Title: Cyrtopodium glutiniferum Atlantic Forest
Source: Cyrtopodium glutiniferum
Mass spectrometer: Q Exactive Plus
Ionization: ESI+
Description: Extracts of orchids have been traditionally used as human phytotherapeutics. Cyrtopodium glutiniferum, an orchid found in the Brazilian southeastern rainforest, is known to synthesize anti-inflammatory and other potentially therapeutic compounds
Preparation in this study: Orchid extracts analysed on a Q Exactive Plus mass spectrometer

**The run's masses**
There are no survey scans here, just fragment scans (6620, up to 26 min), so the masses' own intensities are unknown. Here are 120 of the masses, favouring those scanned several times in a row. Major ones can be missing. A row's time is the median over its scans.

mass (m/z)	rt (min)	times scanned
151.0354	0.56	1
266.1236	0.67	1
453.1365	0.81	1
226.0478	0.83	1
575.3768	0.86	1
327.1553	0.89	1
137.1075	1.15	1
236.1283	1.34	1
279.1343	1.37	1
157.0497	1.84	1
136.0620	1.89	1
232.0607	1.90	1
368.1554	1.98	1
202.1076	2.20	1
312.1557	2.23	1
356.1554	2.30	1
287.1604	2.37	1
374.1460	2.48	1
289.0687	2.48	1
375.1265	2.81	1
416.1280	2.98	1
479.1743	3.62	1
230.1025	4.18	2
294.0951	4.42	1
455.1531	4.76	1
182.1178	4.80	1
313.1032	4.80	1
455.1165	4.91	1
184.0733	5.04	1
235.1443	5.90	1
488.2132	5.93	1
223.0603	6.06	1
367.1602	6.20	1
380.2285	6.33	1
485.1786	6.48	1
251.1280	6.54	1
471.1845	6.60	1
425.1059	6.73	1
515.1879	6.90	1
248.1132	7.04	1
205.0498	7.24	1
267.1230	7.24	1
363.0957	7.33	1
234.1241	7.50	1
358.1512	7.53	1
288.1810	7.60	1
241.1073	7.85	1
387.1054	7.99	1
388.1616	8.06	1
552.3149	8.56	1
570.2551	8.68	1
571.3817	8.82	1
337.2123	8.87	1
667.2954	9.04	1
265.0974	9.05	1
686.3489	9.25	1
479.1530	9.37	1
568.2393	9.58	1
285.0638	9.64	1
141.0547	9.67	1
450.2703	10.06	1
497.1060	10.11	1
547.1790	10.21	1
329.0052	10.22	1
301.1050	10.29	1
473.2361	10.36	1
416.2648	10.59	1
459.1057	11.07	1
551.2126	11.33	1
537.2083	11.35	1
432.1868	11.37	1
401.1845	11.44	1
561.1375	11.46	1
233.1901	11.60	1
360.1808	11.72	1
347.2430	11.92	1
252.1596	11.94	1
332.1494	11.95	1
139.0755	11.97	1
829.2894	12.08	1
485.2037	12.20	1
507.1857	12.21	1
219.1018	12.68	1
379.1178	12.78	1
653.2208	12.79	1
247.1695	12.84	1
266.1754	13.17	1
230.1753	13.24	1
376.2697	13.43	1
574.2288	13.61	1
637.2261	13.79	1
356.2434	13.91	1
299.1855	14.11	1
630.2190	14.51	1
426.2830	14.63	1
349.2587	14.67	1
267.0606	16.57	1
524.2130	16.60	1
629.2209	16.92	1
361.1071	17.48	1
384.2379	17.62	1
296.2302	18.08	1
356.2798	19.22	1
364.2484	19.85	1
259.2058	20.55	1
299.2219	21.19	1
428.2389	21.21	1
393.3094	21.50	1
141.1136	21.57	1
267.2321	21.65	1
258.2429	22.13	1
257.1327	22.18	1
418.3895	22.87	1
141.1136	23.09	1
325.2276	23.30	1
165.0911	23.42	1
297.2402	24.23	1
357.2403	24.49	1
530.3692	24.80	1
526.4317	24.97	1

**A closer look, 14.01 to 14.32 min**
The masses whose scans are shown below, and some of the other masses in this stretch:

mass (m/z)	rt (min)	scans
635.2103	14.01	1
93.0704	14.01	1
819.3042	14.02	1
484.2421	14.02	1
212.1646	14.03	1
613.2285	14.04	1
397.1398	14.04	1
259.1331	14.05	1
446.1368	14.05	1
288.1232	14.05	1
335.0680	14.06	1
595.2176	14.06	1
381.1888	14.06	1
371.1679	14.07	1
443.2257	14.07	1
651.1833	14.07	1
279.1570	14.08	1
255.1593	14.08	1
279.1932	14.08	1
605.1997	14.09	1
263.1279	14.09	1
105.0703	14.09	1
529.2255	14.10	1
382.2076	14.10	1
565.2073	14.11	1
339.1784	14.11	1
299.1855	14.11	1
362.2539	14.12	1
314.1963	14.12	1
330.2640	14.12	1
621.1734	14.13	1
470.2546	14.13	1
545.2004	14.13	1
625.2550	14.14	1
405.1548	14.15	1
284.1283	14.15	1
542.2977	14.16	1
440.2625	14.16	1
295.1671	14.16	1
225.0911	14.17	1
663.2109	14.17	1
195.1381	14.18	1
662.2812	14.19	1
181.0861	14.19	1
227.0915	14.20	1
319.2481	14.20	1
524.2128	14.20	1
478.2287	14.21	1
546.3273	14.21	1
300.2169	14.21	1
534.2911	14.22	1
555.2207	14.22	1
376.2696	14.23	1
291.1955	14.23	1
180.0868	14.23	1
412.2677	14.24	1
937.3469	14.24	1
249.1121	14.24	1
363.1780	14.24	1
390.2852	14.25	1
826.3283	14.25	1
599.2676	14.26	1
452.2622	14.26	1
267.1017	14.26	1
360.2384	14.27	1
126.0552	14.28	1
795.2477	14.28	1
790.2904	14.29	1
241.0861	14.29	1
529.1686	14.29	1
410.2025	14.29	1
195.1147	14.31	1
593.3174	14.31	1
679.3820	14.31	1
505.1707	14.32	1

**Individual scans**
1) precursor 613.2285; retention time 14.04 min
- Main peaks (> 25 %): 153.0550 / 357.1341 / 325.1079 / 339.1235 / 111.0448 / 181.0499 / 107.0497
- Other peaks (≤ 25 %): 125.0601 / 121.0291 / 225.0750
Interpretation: Ion C32H37O12+, likely [M+H]+ of C32H36O12; structure open. Estimated probability 0.82.
Candidates for C32H36O12 [M+H]+, with the chance of each:
- 0.15 COc1cc(C(=O)C(CO)Oc2c(OC)cc(C3Oc4c(OC)cc(C=CCO)cc4C3CO)cc2OC)cc(OC)c1O (in silico)
- 0.85 something else
Peak assignments:
- 107.0497 C7H7O+
- 111.0448 C6H7O2+
- 121.0291 C7H5O2+
- 125.0601 C7H9O2+
- 153.0550 C8H9O3+
- 181.0499 C9H9O4+
- 325.1079 C19H17O5+
- 339.1235 C20H19O5+
- 357.1341 C20H21O6+

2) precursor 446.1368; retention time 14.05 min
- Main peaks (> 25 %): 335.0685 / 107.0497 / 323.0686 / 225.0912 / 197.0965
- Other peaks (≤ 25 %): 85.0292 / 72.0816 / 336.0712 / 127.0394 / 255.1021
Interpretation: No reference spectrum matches. Formula: undetermined. Low-mass fragments fit 127.0394 C6H7O3+, 107.0497 C7H7O+, 85.0292 C4H5O2+.

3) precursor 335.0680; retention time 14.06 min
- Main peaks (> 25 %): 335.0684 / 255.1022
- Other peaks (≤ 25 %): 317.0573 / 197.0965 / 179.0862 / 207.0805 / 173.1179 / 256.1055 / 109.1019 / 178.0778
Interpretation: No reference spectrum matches. Formula: undetermined. Mass differences fit H2O to 317.0573, HPO3 to 255.1022. Low-mass fragments fit 109.1019 C8H13+.

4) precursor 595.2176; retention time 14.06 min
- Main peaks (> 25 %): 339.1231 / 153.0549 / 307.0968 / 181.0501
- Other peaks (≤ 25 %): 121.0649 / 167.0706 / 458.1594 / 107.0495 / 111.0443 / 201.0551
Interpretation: Tentative composition C32H35O11+. This ion alone may not settle the call. Estimated probability 0.78.
Peak assignments:
- 107.0495 C7H7O+
- 111.0443 C6H7O2+
- 121.0649 C8H9O+
- 153.0549 C8H9O3+
- 167.0706 C9H11O3+
- 181.0501 C9H9O4+
- 201.0551 C12H9O3+
- 307.0968 C19H15O4+
- 339.1231 C20H19O5+
- 458.1594 C24H26O9+•

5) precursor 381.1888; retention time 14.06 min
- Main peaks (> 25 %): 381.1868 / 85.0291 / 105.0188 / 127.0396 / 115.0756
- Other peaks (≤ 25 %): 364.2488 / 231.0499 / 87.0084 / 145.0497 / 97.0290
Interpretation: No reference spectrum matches. Formula: undetermined. Low-mass fragments fit 127.0396 C6H7O3+, 115.0756 C6H11O2+, 105.0188 C3H5O4+, 97.0290 C5H5O2+, 87.0084 C3H3O3+, 85.0291 C4H5O2+.

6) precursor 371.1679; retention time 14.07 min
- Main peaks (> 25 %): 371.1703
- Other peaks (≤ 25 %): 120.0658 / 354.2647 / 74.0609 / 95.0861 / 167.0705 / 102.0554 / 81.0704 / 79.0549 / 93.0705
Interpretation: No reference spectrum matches. Formula: undetermined. Low-mass fragments fit 120.0658 C4H10NO3+, 102.0554 C4H8NO2+, 95.0861 C7H11+, 93.0705 C7H9+, 81.0704 C6H9+, 79.0549 C6H7+.

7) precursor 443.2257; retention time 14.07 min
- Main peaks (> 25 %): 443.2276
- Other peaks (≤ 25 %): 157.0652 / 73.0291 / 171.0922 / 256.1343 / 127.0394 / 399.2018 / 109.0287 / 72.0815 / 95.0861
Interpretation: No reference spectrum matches. Formula candidates: C18H31N6O7+ 0.10. Low-mass fragments fit 171.0922 C11H11N2+, 127.0394 C6H7O3+, 109.0287 C6H5O2+, 95.0861 C7H11+, 73.0291 C3H5O2+, 72.0815 C4H10N+.

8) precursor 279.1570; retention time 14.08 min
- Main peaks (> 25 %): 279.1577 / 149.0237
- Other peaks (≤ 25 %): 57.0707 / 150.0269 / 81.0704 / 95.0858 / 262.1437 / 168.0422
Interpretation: Ion C14H24NaO4+, likely [M+Na]+ of C14H24O4; structure open.

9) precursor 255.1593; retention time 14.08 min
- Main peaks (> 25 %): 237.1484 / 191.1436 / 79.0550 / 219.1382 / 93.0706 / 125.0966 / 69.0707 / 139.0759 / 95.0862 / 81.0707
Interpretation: Composition C14H23O4+; not identified further. Estimated probability 0.99.
Peak assignments:
- 69.0707 C5H9+ (loss of C9H14O4)
- 79.0550 C6H7+ (loss of C8H16O4)
- 81.0707 C6H9+ (loss of C8H14O4)
- 93.0706 C7H9+ (loss of C7H14O4)
- 95.0862 C7H11+ (loss of C7H12O4)
- 125.0966 C8H13O+ (loss of C6H10O3)
- 139.0759 C8H11O2+ (loss of C6H12O2)
- 191.1436 C13H19O+ (loss of CH2O2 + H2O)
- 219.1382 C14H19O2+ (loss of 2 H2O)

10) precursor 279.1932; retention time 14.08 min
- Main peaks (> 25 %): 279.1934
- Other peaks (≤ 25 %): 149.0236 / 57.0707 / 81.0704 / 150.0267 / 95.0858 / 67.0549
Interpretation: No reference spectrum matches. Formula: undetermined. Low-mass fragments fit 95.0858 C7H11+, 81.0704 C6H9+, 67.0549 C5H7+.

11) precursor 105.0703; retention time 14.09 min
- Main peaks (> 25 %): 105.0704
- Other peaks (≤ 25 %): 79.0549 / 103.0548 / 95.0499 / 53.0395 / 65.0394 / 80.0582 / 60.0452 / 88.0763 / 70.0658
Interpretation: Composition C8H9+; not identified further. Estimated probability 1.00.
Peak assignments:
- 53.0395 C4H5+ (loss of C4H4)
- 65.0394 C5H5+ (loss of C3H4)
- 79.0549 C6H7+ (loss of C2H2)
- 105.0704 C8H9+ (precursor)

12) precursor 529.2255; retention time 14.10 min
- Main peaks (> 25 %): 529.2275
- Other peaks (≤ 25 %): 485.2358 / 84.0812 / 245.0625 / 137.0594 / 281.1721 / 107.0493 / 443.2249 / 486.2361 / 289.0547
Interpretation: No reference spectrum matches. Formula: undetermined. Low-mass fragments fit 107.0493 C7H7O+, 84.0812 C5H10N+. Often a marker: 84.0812 (lysine or pipecolate immonium); isomers are possible.

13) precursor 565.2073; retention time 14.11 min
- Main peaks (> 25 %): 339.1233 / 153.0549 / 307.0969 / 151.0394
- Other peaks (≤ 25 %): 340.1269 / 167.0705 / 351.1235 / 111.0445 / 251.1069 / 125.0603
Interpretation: Tentative composition C31H33O10+. Estimated probability 0.82.
Peak assignments:
- 111.0445 C6H7O2+
- 125.0603 C7H9O2+
- 151.0394 C8H7O3+
- 153.0549 C8H9O3+
- 167.0705 C9H11O3+
- 251.1069 C17H15O2+
- 307.0969 C19H15O4+
- 339.1233 C20H19O5+
- 351.1235 C21H19O5+

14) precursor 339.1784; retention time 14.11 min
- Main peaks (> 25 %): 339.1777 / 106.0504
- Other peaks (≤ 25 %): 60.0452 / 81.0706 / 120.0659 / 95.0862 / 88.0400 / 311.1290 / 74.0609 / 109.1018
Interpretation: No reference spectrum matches. Formula: undetermined. Low-mass fragments fit 120.0659 C4H10NO3+, 109.1018 C8H13+, 106.0504 C3H8NO3+, 95.0862 C7H11+, 88.0400 C3H6NO2+, 81.0706 C6H9+.

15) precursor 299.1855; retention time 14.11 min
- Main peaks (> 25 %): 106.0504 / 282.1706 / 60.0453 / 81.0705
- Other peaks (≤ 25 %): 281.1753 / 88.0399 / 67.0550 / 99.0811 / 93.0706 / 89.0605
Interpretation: Tentative composition C16H27O5+. This spectrum alone may not be enough to confirm it. Some main peaks are unassigned, so the spectrum may be mixed.

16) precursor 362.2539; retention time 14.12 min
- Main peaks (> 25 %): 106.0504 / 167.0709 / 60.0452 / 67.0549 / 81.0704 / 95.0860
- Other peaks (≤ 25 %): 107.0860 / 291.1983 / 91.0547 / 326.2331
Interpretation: Tentative composition C18H36NO6+. This spectrum alone may not be enough to confirm it. Estimated probability 0.77.
Peak assignments:
- 67.0549 C5H7+
- 81.0704 C6H9+
- 91.0547 C7H7+
- 95.0860 C7H11+
- 107.0860 C8H11+
- 167.0709 C9H11O3+
- 326.2331 C18H32NO4+ (loss of 2 H2O)

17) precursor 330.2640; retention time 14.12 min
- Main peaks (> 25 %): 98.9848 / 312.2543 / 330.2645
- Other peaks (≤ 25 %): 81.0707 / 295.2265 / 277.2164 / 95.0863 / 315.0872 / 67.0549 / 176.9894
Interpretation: Composition C18H36NO4+; not identified further. Estimated probability 0.91.
Peak assignments:
- 67.0549 C5H7+
- 81.0707 C6H9+
- 95.0863 C7H11+
- 277.2164 C18H29O2+ (loss of 2 H2O + NH3)
- 312.2543 C18H34NO3+ (loss of H2O)
- 330.2645 C18H36NO4+ (precursor)

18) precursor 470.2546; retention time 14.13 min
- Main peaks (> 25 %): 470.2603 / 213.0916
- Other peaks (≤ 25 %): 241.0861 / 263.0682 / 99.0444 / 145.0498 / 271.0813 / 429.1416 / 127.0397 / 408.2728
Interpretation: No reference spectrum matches. Formula: undetermined. Low-mass fragments fit 127.0397 C6H7O3+, 99.0444 C5H7O2+.

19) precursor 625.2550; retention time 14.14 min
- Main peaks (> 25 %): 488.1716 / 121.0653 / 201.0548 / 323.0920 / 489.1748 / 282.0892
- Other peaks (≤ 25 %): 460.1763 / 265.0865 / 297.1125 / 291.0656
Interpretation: Tentatively Cannabisin D, COc1cc(C2c3cc(O)c(OC)cc3C=C(C(=O)NCCc3ccc(O)cc3)C2C(=O)NCCc2ccc(O)cc2)ccc1O or a related isomer (C36H36N2O8, [M+H]+). Estimated probability 0.51.
Candidates for C36H36N2O8 [M+H]+, with the chance of each:
- 0.32 Cannabisin D, COc1cc(C2c3cc(O)c(OC)cc3C=C(C(=O)NCCc3ccc(O)cc3)C2C(=O)NCCc2ccc(O)cc2)ccc1O
- 0.08 COc1cc(C2c3cc(O)c(OC)cc3C(=CC(=O)NCCc3ccc(O)cc3)C2C(=O)NCCc2ccc(O)cc2)ccc1O
- 0.06 Grossamide or its isomer, COc1cc(C2Oc3c(OC)cc(C=CC(=O)NCCc4ccc(O)cc4)cc3C2C(=O)NCCc2ccc(O)cc2)ccc1O
- 0.03 Heliotropamide, COc1cc(C=C2C(=O)N(CCc3ccc(O)cc3)C(c3ccc(O)c(OC)c3)C2C(=O)NCCc2ccc(O)cc2)ccc1O
- 0.03 COc1cc(C=C(C(=O)NCCc2ccc(O)cc2)C(=Cc2ccc(O)c(OC)c2)C(=O)NCCc2ccc(O)cc2)ccc1O
- 0.48 something else
Peak assignments:
- 121.0653 C8H9O+
- 201.0548 C12H9O3+
- 265.0865 C17H13O3+
- 282.0892 C17H14O4+•
- 291.0656 C18H11O4+
- 297.1125 C18H17O4+
- 323.0920 C19H15O5+
- 460.1763 C27H26NO6+ (loss of C9H11NO2)
- 488.1716 C28H26NO7+ (loss of C8H11NO)

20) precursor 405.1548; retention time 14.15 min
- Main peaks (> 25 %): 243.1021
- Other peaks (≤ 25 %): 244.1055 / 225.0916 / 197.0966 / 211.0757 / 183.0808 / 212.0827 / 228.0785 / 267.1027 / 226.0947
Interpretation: Ion C21H25O8+, likely [M+H]+ of C21H24O8; structure open. Estimated probability 0.86.
Peak assignments:
- 197.0966 C14H13O+
- 211.0757 C14H11O2+ (loss of C7H14O6)
- 225.0916 C15H13O2+ (loss of C6H12O6)
- 243.1021 C15H15O3+ (loss of C6H10O5)

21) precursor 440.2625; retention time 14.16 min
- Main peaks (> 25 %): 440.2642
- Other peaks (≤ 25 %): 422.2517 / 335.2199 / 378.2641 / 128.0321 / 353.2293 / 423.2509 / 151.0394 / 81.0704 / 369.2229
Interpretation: Ion C21H39NNaO7+, likely [M+Na]+ of C21H39NO7; structure open. Estimated probability 0.96.
Peak assignments:
- 81.0704 C6H9+
- 128.0321 C3H7NNaO3+
- 151.0394 C8H7O3+
- 335.2199 C18H32NaO4+ (loss of C3H7NO3)
- 378.2641 C20H37NNaO4+ (loss of CH2O3)
- 440.2642 C21H39NNaO7+ (precursor)

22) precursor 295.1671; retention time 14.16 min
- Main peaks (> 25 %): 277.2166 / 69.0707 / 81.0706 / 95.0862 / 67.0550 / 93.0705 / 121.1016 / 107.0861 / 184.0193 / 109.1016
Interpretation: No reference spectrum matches. Formula: undetermined. Low-mass fragments fit 121.1016 C9H13+, 109.1016 C8H13+, 107.0861 C8H11+, 95.0862 C7H11+, 93.0705 C7H9+, 81.0706 C6H9+.

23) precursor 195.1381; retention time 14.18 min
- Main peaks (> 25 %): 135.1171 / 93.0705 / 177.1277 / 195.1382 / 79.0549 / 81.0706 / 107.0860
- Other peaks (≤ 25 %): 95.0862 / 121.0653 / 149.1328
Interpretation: Composition C12H19O2+; not identified further. Estimated probability 1.00.
Peak assignments:
- 79.0549 C6H7+ (loss of C6H12O2)
- 81.0706 C6H9+ (loss of C6H10O2)
- 93.0705 C7H9+ (loss of C5H10O2)
- 95.0862 C7H11+ (loss of C5H8O2)
- 107.0860 C8H11+ (loss of C4H8O2)
- 121.0653 C8H9O+ (loss of C4H10O)
- 135.1171 C10H15+ (loss of C2H4O2)
- 149.1328 C11H17+ (loss of CH2O2)
- 177.1277 C12H17O+ (loss of H2O)
- 195.1382 C12H19O2+ (precursor)

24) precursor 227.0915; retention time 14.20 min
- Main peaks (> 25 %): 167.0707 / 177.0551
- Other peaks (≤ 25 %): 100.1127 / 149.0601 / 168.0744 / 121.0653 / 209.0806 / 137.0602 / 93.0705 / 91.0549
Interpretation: Ion C11H15O5+, likely [M+H]+ of C11H14O5; structure open. Estimated probability 0.97.
Peak assignments:
- 93.0705 C7H9+ (loss of C4H6O5)
- 121.0653 C8H9O+ (loss of C3H6O4)
- 137.0602 C8H9O2+ (loss of C3H6O3)
- 149.0601 C9H9O2+ (loss of C2H6O3)
- 167.0707 C9H11O3+ (loss of C2H4O2)
- 177.0551 C10H9O3+

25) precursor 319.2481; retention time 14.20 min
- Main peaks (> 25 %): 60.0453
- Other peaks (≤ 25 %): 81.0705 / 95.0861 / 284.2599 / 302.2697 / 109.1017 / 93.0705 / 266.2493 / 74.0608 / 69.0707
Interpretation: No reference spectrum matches. Formula: undetermined. Low-mass fragments fit 109.1017 C8H13+, 95.0861 C7H11+, 93.0705 C7H9+, 81.0705 C6H9+.

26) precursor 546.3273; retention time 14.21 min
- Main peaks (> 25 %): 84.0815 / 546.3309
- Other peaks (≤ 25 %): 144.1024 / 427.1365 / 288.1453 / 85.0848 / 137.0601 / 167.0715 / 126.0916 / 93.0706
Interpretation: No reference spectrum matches. Formula candidates: C27H48NO10+ 0.67. Low-mass fragments fit 144.1024 C7H14NO2+, 84.0815 C5H10N+. Often a marker: 84.0815 (lysine or pipecolate immonium); isomers are possible.

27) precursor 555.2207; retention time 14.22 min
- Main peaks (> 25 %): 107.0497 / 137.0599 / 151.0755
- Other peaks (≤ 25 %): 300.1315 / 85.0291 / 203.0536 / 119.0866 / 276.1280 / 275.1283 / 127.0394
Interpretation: Ion C25H40KO11+, likely [M+K]+ of C25H40O11; structure open. This ion alone may not settle the call. Estimated probability 0.92.
Peak assignments:
- 85.0291 C4H5O2+
- 107.0497 C7H7O+
- 119.0866 C9H11+
- 127.0394 C6H7O3+
- 137.0599 C8H9O2+
- 151.0755 C9H11O2+
- 275.1283 C16H19O4+
- 276.1280 C18H21K+•

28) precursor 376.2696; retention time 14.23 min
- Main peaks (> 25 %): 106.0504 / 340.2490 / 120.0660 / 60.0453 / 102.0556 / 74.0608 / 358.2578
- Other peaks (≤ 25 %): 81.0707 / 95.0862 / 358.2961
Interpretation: Ion C19H38NO6+, likely [M+H]+ of C19H37NO6; structure open. Estimated probability 0.97.
Peak assignments:
- 60.0453 C2H6NO+
- 74.0608 C3H8NO+
- 81.0707 C6H9+
- 95.0862 C7H11+
- 102.0556 C4H8NO2+
- 106.0504 C3H8NO3+
- 120.0660 C4H10NO3+
- 340.2490 C19H34NO4+ (loss of 2 H2O)

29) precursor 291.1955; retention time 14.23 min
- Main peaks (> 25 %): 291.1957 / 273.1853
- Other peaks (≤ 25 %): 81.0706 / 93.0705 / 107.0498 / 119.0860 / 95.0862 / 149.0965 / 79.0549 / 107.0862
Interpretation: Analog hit: 8-[3-oxo-2-[(E)-pent-2-enyl]cyclopenten-1-yl]octanoic acid | CCC=CCC1=C(CCCCCCCC(=O)O)CCC1=O | [M+H]+ | delta -2.0157 | -H2. Formula C18H26O3, [M+H]+. The formula is firmer than the structure.
Peak assignments:
- 79.0549 C6H7+
- 81.0706 C6H9+
- 93.0705 C7H9+ (loss of C11H18O3)
- 95.0862 C7H11+ (loss of C11H16O3)
- 107.0498 C7H7O+ (loss of C11H20O2)
- 107.0862 C8H11+ (loss of C10H16O3)
- 119.0860 C9H11+ (loss of C9H16O3)
- 149.0965 C10H13O+ (loss of C8H14O2)
- 273.1853 C18H25O2+ (loss of H2O)
- 291.1957 C18H27O3+ (precursor)

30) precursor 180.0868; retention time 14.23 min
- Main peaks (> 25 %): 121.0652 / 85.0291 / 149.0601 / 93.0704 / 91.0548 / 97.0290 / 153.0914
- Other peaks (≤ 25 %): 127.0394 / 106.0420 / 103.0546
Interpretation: Tentative composition C6H14NO5+. Some main peaks are unassigned, so the spectrum may be mixed.

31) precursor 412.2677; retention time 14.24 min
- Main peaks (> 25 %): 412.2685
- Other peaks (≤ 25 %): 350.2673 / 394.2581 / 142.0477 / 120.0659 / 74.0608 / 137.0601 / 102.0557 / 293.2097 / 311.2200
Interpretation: Ion C20H39NNaO6+, likely [M+Na]+ of C20H39NO6; structure open. This ion alone may not settle the call. Estimated probability 0.71.
Peak assignments:
- 74.0608 C3H8NO+
- 102.0557 C4H8NO2+
- 120.0659 C4H10NO3+
- 137.0601 C8H9O2+
- 142.0477 C4H9NNaO3+
- 293.2097 C16H30NaO3+ (loss of C4H9NO3)
- 311.2200 C16H32NaO4+ (loss of C4H7NO2)
- 350.2673 C19H37NNaO3+ (loss of CH2O3)
- 394.2581 C20H37NNaO5+ (loss of H2O)
- 412.2685 C20H39NNaO6+ (precursor)

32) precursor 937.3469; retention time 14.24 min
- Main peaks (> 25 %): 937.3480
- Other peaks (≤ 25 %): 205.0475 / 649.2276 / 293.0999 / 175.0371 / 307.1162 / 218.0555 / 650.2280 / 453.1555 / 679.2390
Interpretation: Ion C46H58NaO19+, likely [M+Na]+ of C46H58O19; structure open. Estimated probability 0.79.
Peak assignments:
- 175.0371 C8H8NaO3+
- 205.0475 C9H10NaO4+
- 218.0555 C10H11NaO4+•
- 293.0999 C13H18NaO6+
- 307.1162 C14H20NaO6+
- 453.1555 C25H25O8+
- 649.2276 C33H38NaO12+
- 679.2390 C34H40NaO13+
- 937.3480 C46H58NaO19+ (precursor)

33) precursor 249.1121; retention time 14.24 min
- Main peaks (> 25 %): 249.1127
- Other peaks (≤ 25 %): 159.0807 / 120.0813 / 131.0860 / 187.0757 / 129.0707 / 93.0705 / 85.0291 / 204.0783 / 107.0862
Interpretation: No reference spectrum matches. Formula: undetermined. Low-mass fragments fit 159.0807 C11H11O+, 131.0860 C10H11+, 129.0707 C10H9+, 120.0813 C8H10N+, 107.0862 C8H11+, 93.0705 C7H9+, 85.0291 C4H5O2+. Often a marker: 120.0813 (phenylalanine immonium); isomers are possible.

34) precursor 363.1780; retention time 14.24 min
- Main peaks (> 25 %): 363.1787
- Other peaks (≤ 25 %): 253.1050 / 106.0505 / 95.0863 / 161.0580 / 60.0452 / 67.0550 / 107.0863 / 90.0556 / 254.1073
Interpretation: Tentative composition C18H28NaO6+. Estimated probability 0.65.
Peak assignments:
- 67.0550 C5H7+
- 95.0863 C7H11+
- 107.0863 C8H11+
- 161.0580 C8H10NaO2+
- 253.1050 C11H18NaO5+ (loss of C7H10O)
- 363.1787 C18H28NaO6+ (precursor)

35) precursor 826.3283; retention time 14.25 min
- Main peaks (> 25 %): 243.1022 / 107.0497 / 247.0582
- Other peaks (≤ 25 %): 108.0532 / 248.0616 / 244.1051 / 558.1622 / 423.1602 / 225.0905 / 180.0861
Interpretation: Ion C42H52NO16+, likely [2M+NH4]+ of C21H24O8; structure open. This ion alone may not settle the call. Estimated probability 0.78.
Peak assignments:
- 107.0497 C7H7O+
- 243.1022 C15H15O3+
- 423.1602 C28H23O4+
- 558.1622 C27H28NO12+

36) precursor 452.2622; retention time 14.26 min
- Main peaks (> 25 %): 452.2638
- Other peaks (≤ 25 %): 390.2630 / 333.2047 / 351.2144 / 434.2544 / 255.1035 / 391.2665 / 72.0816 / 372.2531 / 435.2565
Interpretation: Ion C22H39NNaO7+, likely [M+Na]+ of C22H39NO7; structure open. Estimated probability 0.94.
Peak assignments:
- 72.0816 C4H10N+
- 333.2047 C18H30NaO4+ (loss of C4H9NO3)
- 372.2531 C21H35NNaO3+ (loss of CH4O4)
- 390.2630 C21H37NNaO4+ (loss of CH2O3)
- 452.2638 C22H39NNaO7+ (precursor)

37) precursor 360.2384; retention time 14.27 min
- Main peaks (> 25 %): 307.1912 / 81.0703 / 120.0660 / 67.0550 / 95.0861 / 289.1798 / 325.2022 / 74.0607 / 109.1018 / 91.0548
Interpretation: Composition C18H34NO6+; not identified further. Estimated probability 1.00.
Peak assignments:
- 67.0550 C5H7+
- 81.0703 C6H9+
- 91.0548 C7H7+
- 95.0861 C7H11+
- 109.1018 C8H13+
- 307.1912 C18H27O4+ (loss of 2 H2O + NH3)
- 325.2022 C18H29O5+ (loss of H2O + NH3)

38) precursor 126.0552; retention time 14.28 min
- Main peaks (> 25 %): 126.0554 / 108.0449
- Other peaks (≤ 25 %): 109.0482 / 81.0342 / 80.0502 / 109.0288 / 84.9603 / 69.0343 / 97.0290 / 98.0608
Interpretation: Composition C6H8NO2+; not identified further. Estimated probability 1.00.
Peak assignments:
- 69.0343 C4H5O+ (loss of C2H3NO)
- 80.0502 C5H6N+ (loss of CH2O2)
- 81.0342 C5H5O+ (loss of CH3NO)
- 108.0449 C6H6NO+ (loss of H2O)
- 109.0288 C6H5O2+ (loss of NH3)
- 126.0554 C6H8NO2+ (precursor)

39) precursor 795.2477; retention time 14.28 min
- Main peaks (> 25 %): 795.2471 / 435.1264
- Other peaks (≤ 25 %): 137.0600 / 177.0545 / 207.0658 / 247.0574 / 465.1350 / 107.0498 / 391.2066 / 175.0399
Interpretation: Ion C38H44NaO17+, likely [M+Na]+ of C38H44O17; structure open. Estimated probability 0.86.
Peak assignments:
- 107.0498 C7H7O+
- 137.0600 C8H9O2+
- 175.0399 C10H7O3+
- 177.0545 C10H9O3+
- 207.0658 C11H11O4+
- 391.2066 C29H27O+
- 795.2471 C38H44NaO17+ (precursor)

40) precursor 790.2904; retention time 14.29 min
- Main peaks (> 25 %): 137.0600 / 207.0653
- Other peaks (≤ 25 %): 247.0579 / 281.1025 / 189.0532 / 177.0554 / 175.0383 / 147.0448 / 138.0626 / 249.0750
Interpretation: Comes out with scan 39, and together they fit one molecule, C38H44O17, as [M+Na]+ there and [M+NH4]+ here. That would make the ion C38H48NO17+.
Peak assignments:
- 137.0600 C8H9O2+
- 147.0448 C9H7O2+
- 177.0554 C10H9O3+
- 207.0653 C11H11O4+
- 281.1025 C14H17O6+

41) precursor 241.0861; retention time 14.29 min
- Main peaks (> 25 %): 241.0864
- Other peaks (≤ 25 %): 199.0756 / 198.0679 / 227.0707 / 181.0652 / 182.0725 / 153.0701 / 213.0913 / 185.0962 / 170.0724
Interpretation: Composition C15H13O3+; not identified further. Estimated probability 1.00.
Candidates for C15H14O4 [M+H-H2O]+, with the chance of each:
- 0.29 Isorhapontigenin, COc1cc(C=Cc2cc(O)cc(O)c2)ccc1O
- 0.11 Rhapontigenin, COc1ccc(C=Cc2cc(O)cc(O)c2)cc1O
- 0.07 COC1=CC(=O)CC12CCc1cccc(O)c1C2=O
- 0.04 COC1=CC(=O)CC2C=Cc3cccc(O)c3C12O
- 0.03 Plicatol C, COc1cc(O)cc2c1-c1c(O)cccc1C(O)C2
- 0.46 something else
Peak assignments:
- 153.0701 C12H9+ (loss of C3H4O3)
- 181.0652 C13H9O+ (loss of C2H4O2)
- 182.0725 C13H10O+•
- 185.0962 C13H13O+ (loss of C2O2)
- 198.0679 C13H10O2+•
- 199.0756 C13H11O2+ (loss of C2H2O)
- 213.0913 C14H13O2+ (loss of CO)
- 227.0707 C14H11O3+ (loss of CH2)
- 241.0864 C15H13O3+ (precursor)

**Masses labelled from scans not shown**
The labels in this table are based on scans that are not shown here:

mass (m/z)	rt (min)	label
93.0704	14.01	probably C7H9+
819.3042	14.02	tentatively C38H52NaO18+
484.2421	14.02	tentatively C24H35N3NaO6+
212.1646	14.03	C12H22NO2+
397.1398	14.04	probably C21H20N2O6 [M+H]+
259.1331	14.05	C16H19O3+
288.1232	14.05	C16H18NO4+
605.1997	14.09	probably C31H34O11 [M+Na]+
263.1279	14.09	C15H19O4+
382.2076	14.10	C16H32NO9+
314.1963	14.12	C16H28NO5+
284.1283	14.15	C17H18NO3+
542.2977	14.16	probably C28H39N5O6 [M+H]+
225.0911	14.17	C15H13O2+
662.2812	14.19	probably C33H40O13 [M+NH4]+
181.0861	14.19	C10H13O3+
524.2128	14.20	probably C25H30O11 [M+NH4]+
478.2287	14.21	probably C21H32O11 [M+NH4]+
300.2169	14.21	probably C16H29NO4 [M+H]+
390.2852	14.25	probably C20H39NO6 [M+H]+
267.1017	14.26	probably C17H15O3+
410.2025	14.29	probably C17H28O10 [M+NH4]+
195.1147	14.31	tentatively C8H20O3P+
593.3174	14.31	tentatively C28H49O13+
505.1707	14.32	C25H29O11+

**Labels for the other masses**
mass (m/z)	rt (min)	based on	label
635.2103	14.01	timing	probably [M+Na]+ of the molecule that gives 613.2285 (C32H36O12)
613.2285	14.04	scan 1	probably C32H36O12 [M+H]+
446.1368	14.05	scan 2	no label
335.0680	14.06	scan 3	no label
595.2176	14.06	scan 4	tentatively C32H35O11+
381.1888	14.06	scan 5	no label
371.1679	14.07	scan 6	no label
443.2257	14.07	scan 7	no label
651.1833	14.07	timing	probably [M+K]+ of the molecule that gives 613.2285 (C32H36O12)
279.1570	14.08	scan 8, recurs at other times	probably C14H24O4 [M+Na]+ (perhaps background, or a peak's tail)
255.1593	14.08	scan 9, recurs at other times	C14H23O4+ (perhaps background, or a peak's tail)
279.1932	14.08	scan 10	no label
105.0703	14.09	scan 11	C8H9+
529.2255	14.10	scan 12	no label
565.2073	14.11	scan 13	tentatively C31H33O10+
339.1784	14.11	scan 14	no label
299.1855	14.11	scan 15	tentatively C16H27O5+ (the spectrum may be mixed)
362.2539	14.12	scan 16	tentatively C18H36NO6+
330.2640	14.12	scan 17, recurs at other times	C18H36NO4+ (perhaps background, or a peak's tail)
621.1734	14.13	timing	probably [M+K]+ of the molecule that gives 605.1997 (C31H34O11)
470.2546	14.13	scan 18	no label
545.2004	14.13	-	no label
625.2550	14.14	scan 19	tentatively Cannabisin D or an isomer, C36H36N2O8 [M+H]+
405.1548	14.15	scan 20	probably C21H24O8 [M+H]+
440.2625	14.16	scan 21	probably C21H39NO7 [M+Na]+
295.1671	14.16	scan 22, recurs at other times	no label (perhaps background, or a peak's tail)
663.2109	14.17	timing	probably [M+K]+ of the molecule that gives 625.2550 (tentatively Cannabisin D or an isomer)
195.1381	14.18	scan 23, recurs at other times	C12H19O2+ (perhaps background, or a peak's tail)
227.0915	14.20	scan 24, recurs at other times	probably C11H14O5 [M+H]+ (perhaps background, or a peak's tail)
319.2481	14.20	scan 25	no label
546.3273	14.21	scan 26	no label
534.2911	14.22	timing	probably [M+NH4]+ of the molecule that gives 555.2207 (C25H40O11)
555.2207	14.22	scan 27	probably C25H40O11 [M+K]+
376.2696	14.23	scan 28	probably C19H37NO6 [M+H]+
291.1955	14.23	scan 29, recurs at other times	probably C18H26O3 [M+H]+ (perhaps background, or a peak's tail)
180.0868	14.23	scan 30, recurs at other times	tentatively C6H14NO5+ (the spectrum may be mixed) (perhaps background, or a peak's tail)
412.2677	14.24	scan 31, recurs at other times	probably C20H39NO6 [M+Na]+ (perhaps background, or a peak's tail)
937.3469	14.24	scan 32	probably C46H58O19 [M+Na]+
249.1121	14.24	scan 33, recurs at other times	no label (perhaps background, or a peak's tail)
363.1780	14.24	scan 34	tentatively C18H28NaO6+
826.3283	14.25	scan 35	probably C21H24O8 [2M+NH4]+
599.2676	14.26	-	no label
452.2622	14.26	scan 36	probably C22H39NO7 [M+Na]+
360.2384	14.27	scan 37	C18H34NO6+
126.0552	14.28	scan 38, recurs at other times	C6H8NO2+ (perhaps background, or a peak's tail)
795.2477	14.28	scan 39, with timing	probably [M+Na]+ of the molecule that gives 790.2904 (C38H44O17)
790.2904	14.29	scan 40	probably C38H44O17 [M+NH4]+
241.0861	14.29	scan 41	C15H13O3+
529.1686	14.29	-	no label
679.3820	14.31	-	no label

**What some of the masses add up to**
- At 14.04 min, 3 masses probably come from one molecule, C32H36O12: 613.2285 [M+H]+, 635.2103 [M+Na]+ and 651.1833 [M+K]+.
- At 14.09 min, 2 masses probably come from one molecule, C31H34O11: 605.1997 [M+Na]+ and 621.1734 [M+K]+.
- At 14.14 min, 2 masses probably come from one molecule, tentatively Cannabisin D or an isomer (C36H36N2O8): 625.2550 [M+H]+ and 663.2109 [M+K]+.
- At 14.22 min, 2 masses probably come from one molecule, C25H40O11: 555.2207 [M+K]+ and 534.2911 [M+NH4]+.
- At 14.29 min, 2 masses probably come from one molecule, C38H44O17: 790.2904 [M+NH4]+ and 795.2477 [M+Na]+.